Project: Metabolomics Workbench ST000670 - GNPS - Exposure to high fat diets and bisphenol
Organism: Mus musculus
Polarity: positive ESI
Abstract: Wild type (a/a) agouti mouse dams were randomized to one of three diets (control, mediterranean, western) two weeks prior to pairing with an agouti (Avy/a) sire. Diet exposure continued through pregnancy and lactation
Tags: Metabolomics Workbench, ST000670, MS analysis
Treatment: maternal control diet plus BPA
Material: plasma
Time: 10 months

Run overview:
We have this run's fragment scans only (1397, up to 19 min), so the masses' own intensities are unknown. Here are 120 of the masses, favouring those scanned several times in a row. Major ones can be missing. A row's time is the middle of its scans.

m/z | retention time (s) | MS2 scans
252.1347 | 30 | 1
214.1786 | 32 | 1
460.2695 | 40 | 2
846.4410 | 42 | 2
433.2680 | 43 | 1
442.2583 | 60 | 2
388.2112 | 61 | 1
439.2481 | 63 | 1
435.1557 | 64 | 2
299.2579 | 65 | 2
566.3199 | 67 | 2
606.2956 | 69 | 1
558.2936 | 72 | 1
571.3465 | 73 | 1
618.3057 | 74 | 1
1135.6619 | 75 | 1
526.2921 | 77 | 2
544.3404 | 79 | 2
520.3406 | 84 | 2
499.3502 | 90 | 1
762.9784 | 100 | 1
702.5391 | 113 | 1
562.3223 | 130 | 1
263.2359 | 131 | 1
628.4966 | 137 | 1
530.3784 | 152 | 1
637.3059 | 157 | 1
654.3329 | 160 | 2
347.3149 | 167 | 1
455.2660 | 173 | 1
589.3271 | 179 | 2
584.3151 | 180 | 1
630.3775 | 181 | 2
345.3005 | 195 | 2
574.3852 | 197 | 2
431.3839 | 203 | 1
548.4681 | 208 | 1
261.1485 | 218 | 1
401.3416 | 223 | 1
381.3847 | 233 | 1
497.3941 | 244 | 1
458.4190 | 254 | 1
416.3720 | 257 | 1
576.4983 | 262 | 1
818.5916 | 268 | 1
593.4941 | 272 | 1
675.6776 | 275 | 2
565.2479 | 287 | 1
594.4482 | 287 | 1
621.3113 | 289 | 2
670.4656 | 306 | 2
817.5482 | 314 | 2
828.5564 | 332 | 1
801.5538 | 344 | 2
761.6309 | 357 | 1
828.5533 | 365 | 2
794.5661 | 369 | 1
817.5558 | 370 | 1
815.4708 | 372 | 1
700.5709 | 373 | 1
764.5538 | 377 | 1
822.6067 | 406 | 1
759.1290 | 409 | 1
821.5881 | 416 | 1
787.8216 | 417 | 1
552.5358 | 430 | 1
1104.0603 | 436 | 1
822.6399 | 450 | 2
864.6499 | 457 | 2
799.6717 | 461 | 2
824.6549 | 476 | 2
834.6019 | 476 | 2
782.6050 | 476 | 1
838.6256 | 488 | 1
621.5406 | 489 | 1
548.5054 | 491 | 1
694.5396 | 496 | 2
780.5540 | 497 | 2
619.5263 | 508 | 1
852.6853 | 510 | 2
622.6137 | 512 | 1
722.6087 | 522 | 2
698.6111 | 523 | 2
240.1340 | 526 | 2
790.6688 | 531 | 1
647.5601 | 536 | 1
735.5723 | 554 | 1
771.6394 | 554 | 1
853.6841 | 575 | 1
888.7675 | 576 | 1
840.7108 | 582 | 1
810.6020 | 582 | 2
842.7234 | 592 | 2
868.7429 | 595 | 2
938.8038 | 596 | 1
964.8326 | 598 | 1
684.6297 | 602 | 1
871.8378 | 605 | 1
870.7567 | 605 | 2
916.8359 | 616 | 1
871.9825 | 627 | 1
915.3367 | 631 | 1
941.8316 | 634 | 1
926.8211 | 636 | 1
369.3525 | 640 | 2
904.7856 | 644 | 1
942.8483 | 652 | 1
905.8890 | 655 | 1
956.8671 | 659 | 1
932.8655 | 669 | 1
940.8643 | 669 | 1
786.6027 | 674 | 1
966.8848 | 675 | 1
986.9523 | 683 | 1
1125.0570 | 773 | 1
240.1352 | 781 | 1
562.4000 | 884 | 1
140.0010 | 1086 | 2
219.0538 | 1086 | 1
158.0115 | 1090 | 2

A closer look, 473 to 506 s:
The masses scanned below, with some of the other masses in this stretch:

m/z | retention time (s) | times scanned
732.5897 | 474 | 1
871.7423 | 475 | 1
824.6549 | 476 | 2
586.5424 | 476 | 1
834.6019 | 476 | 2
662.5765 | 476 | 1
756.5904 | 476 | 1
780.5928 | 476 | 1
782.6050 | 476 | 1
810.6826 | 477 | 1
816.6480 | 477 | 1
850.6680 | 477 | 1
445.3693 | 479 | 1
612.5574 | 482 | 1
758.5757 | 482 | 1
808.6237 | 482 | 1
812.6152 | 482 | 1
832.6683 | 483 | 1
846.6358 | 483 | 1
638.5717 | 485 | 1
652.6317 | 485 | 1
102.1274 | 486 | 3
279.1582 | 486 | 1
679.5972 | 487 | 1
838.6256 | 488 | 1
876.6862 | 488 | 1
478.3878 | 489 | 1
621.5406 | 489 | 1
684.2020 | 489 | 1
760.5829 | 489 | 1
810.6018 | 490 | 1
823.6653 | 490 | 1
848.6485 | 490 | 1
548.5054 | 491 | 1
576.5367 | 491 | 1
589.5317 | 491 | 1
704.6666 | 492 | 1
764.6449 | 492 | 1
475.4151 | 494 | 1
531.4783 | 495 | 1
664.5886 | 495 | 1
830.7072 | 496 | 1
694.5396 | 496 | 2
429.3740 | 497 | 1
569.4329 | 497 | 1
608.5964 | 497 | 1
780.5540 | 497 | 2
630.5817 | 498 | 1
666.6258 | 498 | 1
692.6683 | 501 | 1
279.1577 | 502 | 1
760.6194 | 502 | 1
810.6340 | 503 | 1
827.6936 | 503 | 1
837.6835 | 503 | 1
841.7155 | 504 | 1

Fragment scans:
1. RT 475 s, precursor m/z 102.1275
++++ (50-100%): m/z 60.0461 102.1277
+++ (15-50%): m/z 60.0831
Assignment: Best ion formula, uncertain: C6H16N+.

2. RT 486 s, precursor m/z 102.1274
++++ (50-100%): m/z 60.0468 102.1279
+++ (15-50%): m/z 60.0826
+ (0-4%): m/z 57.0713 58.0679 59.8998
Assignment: Best ion formula, uncertain: C6H16N+.

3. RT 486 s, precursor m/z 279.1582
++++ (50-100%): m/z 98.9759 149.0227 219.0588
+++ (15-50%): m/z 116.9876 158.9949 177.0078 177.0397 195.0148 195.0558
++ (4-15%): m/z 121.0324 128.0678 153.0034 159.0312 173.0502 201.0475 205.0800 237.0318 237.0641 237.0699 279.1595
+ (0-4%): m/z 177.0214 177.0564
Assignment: Composition C16H23O4+; not identified further. May be an in-source fragment. Much of the strong signal is not assigned to this ion.

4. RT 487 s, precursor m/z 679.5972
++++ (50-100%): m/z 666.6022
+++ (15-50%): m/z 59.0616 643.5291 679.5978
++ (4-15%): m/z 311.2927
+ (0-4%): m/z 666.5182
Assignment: Reads as inorganic or metal-containing ion. (p = 0.80)

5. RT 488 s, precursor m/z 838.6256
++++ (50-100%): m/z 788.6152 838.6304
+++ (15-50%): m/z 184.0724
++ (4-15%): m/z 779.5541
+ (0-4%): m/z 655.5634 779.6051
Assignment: Tentatively the lipid PC 38:1 (C46H90NO8P, [M+Na]+). A better scan would help confirm this. (p = 0.66).
Peaks: 838.6304 precursor; 779.5541 C43H81NaO8P+

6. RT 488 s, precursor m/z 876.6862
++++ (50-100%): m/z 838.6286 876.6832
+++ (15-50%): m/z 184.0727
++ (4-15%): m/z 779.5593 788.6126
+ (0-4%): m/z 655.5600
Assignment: Best ion formula, uncertain: C52H95NO7P+. A better scan would help confirm this.

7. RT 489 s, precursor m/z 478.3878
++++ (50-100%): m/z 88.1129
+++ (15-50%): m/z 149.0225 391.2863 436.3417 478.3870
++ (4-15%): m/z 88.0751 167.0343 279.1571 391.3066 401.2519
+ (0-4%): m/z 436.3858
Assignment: Best ion formula, uncertain: C29H52NO4+. (p = 0.83).
Peaks: 478.3870 precursor; 436.3417 C26H46NO4+; 391.2863 C24H39O4+; 167.0343 C8H7O4+; 149.0225 C8H5O3+; 88.1129 C5H14N+; 88.0751 C4H10NO+

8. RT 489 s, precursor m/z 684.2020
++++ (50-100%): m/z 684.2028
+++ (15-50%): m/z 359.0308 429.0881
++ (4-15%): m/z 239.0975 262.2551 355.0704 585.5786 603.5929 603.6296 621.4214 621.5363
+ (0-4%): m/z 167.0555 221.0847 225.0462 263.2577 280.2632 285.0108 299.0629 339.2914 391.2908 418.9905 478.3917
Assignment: Reads as siloxane background ion. A better scan would help confirm this. (p = 0.93)

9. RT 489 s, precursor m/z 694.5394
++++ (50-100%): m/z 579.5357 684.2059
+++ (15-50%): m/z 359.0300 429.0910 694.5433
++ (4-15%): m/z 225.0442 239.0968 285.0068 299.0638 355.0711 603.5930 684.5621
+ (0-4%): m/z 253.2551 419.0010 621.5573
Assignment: Composition C37H77NO8P+; not identified further.

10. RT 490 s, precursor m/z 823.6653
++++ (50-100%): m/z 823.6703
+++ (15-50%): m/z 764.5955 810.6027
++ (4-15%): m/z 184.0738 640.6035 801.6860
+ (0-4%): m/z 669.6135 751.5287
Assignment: Composition C46H93N2NaO6P+; not identified further.

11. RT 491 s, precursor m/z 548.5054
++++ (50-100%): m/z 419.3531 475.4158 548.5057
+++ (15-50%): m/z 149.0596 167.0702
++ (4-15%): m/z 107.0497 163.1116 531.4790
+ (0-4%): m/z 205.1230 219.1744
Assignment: [M+NH4]+ of C35H62O3; probably Irganox 1076, CCCCCCCCCCCCCCCCCCOC(=O)CCc1cc(C(C)(C)C)c(O)c(C(C)(C)C)c1 or a near isomer. (p = 0.77).
Peaks: 548.5057 precursor; 531.4790 C35H63O3+; 475.4158 C31H55O3+; 419.3531 C27H47O3+; 167.0702 C9H11O3+; 163.1116 C11H15O+; 149.0596 C9H9O2+; 107.0497 C7H7O+

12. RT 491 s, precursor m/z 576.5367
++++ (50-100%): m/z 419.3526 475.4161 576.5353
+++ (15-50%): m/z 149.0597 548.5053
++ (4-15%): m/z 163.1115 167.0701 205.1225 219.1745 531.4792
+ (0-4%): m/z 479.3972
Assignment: Best ion formula, uncertain: C37H70NO3+. (p = 0.80).
Peaks: 576.5353 precursor; 548.5053 C35H66NO3+; 531.4792 C35H63O3+; 475.4161 C31H55O3+; 419.3526 C27H47O3+; 219.1745 C15H23O+; 205.1225 C13H17O2+; 167.0701 C9H11O3+; 163.1115 C11H15O+; 149.0597 C9H9O2+

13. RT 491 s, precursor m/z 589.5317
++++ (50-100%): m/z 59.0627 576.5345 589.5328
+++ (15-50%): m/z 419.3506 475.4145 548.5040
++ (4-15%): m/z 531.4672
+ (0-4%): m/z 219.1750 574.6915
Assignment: Composition C37H69N2O3+; not identified further. This ion alone may not settle the call. Much of the strong signal is not assigned to this ion.

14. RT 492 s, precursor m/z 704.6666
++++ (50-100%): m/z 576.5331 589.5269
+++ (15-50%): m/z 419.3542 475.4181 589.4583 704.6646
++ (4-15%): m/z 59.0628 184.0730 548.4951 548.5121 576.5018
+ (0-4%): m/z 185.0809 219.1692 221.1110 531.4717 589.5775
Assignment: Ranked ion formulas (unconfirmed): C44H86N3O3+ 0.12. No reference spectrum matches.

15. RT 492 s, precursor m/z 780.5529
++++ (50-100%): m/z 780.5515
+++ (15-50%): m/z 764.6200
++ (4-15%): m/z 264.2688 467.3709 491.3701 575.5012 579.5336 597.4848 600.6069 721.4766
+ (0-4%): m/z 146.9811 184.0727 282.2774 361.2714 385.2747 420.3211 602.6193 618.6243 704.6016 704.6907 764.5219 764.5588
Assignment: Best ion formula, uncertain: C42H80NNaO8P+. (p = 0.76).
Peaks: 780.5515 precursor; 764.5219 C41H76NNaO8P+; 721.4766 C39H71NaO8P+; 385.2747 C25H37O3+; 282.2774 C18H36NO+; 264.2688 C18H34N+; 146.9811 C2H5NaO4P+

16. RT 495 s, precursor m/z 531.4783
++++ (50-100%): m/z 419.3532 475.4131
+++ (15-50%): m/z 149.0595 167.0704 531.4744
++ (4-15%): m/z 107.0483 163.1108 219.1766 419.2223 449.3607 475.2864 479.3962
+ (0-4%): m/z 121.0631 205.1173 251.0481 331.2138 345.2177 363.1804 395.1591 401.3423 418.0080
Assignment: Comes out with scan 11, and the two masses fit one molecule, C35H62O3, as [M+NH4]+ there and [M+H]+ here. [M+H]+ of C35H62O3; probably Irganox 1076, CCCCCCCCCCCCCCCCCCOC(=O)CCc1cc(C(C)(C)C)c(O)c(C(C)(C)C)c1 or a near isomer. (p = 0.76).
Peaks: 531.4744 precursor; 475.4131 C31H55O3+; 419.3532 C27H47O3+; 167.0704 C9H11O3+; 163.1108 C11H15O+; 149.0595 C9H9O2+; 107.0483 C7H7O+

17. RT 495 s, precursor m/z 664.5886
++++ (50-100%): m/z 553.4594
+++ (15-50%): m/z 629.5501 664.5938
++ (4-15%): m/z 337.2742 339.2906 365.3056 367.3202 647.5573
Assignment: Composition C41H78NO5+; not identified further. Much of the strong signal is not assigned to this ion.

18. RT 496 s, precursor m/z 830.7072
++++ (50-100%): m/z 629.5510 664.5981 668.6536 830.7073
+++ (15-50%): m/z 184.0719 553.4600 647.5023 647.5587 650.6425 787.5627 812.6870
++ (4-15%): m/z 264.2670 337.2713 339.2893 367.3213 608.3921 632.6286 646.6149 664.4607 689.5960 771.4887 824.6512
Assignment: Losses from the precursor: C6H10O5 to 668.6536, C6H12O6 to 650.6425. No confident formula. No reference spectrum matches.

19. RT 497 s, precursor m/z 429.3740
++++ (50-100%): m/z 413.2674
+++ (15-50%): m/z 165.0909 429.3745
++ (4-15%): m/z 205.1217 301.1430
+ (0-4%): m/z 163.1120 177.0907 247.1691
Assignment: Composition C29H49O2+; not identified further. A better scan would help confirm this. Much of the strong signal is not assigned to this ion.

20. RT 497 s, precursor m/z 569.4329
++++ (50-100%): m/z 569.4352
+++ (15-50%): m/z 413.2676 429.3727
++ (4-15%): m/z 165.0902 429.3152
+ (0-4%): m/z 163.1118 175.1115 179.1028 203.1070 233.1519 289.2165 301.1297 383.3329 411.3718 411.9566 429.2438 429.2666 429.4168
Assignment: Tentatively Irganox 1076, CCCCCCCCCCCCCCCCCCOC(=O)CCc1cc(C(C)(C)C)c(O)c(C(C)(C)C)c1 or a related isomer (C35H62O3, [M+K]+). This ion alone may not settle the call. (p = 0.64).
Peaks: 569.4352 precursor; 429.3727 C29H49O2+; 429.3152 C26H46KO2+; 289.2165 C19H29O2+; 165.0902 C10H13O2+

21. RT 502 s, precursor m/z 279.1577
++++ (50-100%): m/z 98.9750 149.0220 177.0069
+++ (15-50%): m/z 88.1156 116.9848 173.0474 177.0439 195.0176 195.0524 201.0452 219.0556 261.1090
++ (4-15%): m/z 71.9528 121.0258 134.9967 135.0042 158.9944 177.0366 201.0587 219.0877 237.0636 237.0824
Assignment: Composition C16H23O4+; not identified further. Much of the strong signal is not assigned to this ion.

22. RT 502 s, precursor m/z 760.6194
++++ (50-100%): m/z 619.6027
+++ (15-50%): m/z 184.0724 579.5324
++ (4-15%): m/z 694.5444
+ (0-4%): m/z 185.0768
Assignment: Best ion formula, uncertain: C43H87NO7P+. A better scan would help confirm this. (p = 0.76).
Peaks: 619.6027 C41H79O3+; 579.5324 C37H71O4+; 184.0724 C5H15NO4P+

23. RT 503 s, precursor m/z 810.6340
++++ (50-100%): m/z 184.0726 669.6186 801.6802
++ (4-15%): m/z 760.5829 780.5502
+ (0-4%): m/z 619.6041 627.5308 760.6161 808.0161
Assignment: Best ion formula, uncertain: C47H89NO7P+. (p = 0.82). Likely class: Glycerophospholipids. A better scan would help confirm this.
Peaks: 669.6186 C45H81O3+; 184.0726 C5H15NO4P+

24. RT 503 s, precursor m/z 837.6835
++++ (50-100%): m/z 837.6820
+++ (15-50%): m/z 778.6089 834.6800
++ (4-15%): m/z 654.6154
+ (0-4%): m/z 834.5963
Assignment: Composition C47H95N2NaO6P+; not identified further.

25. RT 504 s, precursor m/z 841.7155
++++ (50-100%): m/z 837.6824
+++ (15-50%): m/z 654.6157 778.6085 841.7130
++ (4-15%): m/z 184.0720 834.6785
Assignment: Best ion formula, uncertain: C49H98N2O6P+. Much of the strong signal is not assigned to this ion.

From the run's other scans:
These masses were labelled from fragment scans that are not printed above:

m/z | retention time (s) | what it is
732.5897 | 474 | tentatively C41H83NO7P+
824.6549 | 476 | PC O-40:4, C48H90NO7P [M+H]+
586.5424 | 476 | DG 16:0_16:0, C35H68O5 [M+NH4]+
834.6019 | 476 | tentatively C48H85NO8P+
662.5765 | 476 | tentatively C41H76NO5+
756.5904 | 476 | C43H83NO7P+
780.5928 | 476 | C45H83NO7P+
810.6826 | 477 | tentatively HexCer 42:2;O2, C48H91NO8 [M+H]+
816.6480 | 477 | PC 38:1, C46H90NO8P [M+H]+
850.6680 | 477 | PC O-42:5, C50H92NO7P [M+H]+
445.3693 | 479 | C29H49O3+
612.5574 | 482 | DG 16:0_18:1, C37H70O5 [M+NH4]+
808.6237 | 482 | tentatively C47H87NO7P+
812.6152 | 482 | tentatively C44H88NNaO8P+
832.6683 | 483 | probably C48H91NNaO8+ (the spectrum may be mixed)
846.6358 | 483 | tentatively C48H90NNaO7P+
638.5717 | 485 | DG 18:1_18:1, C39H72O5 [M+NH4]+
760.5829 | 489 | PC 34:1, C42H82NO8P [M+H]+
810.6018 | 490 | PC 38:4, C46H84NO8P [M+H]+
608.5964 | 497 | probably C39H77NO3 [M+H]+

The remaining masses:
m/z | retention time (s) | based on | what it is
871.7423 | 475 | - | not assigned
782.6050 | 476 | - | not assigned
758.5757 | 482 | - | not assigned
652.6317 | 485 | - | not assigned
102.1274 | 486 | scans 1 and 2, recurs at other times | tentatively C6H16N+ (perhaps background, or a peak's tail)
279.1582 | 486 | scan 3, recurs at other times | probably C16H23O4+ (the spectrum may be mixed) (perhaps background, or a peak's tail)
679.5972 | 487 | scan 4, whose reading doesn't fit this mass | not assigned
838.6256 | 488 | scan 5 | tentatively PC 38:1, C46H90NO8P [M+Na]+
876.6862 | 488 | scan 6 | tentatively C52H95NO7P+
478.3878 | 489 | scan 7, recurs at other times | tentatively C29H52NO4+ (perhaps background, or a peak's tail)
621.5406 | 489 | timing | probably [M+H]+ of the molecule that gives 638.5717 (DG 18:1_18:1)
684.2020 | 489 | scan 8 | probably a siloxane background ion
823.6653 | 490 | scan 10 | probably C46H93N2NaO6P+
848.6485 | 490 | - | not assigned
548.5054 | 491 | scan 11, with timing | probably [M+NH4]+ of the molecule that gives 531.4783 (likely Irganox 1076 or an isomer), usually a lab contaminant
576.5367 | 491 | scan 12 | tentatively C37H70NO3+
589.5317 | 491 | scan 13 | probably C37H69N2O3+ (the spectrum may be mixed)
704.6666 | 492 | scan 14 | not assigned
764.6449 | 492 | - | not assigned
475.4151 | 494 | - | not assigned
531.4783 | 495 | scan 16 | likely Irganox 1076 or an isomer, C35H62O3 [M+H]+, usually a lab contaminant
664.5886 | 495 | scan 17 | probably C41H78NO5+ (the spectrum may be mixed)
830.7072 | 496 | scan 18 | not assigned
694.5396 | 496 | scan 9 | probably C37H77NO8P+
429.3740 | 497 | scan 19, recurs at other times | probably C29H49O2+ (the spectrum may be mixed) (perhaps background, or a peak's tail)
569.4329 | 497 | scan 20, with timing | probably [M+K]+ of the molecule that gives 531.4783 (likely Irganox 1076 or an isomer), usually a lab contaminant
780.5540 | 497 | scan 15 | tentatively C42H80NNaO8P+
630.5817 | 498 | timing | probably [M+Na]+ of the molecule that gives 608.5964 (C39H77NO3)
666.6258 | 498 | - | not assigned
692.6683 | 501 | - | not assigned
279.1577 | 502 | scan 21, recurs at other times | probably C16H23O4+ (the spectrum may be mixed) (perhaps background, or a peak's tail)
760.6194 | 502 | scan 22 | tentatively C43H87NO7P+
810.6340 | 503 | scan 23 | tentatively C47H89NO7P+
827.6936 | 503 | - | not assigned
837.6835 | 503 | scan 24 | probably C47H95N2NaO6P+
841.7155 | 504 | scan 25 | tentatively C49H98N2O6P+ (the spectrum may be mixed)

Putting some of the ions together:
- At 485 s, 2 masses probably come from one molecule, DG 18:1_18:1 (C39H72O5): 638.5717 [M+NH4]+ and 621.5406 [M+H]+.
- At 495 s, 3 masses probably come from one molecule, likely Irganox 1076 or an isomer (C35H62O3), usually a lab contaminant: 531.4783 [M+H]+, 548.5054 [M+NH4]+ and 569.4329 [M+K]+.
- At 497 s, 2 masses probably come from one molecule, C39H77NO3: 608.5964 [M+H]+ and 630.5817 [M+Na]+.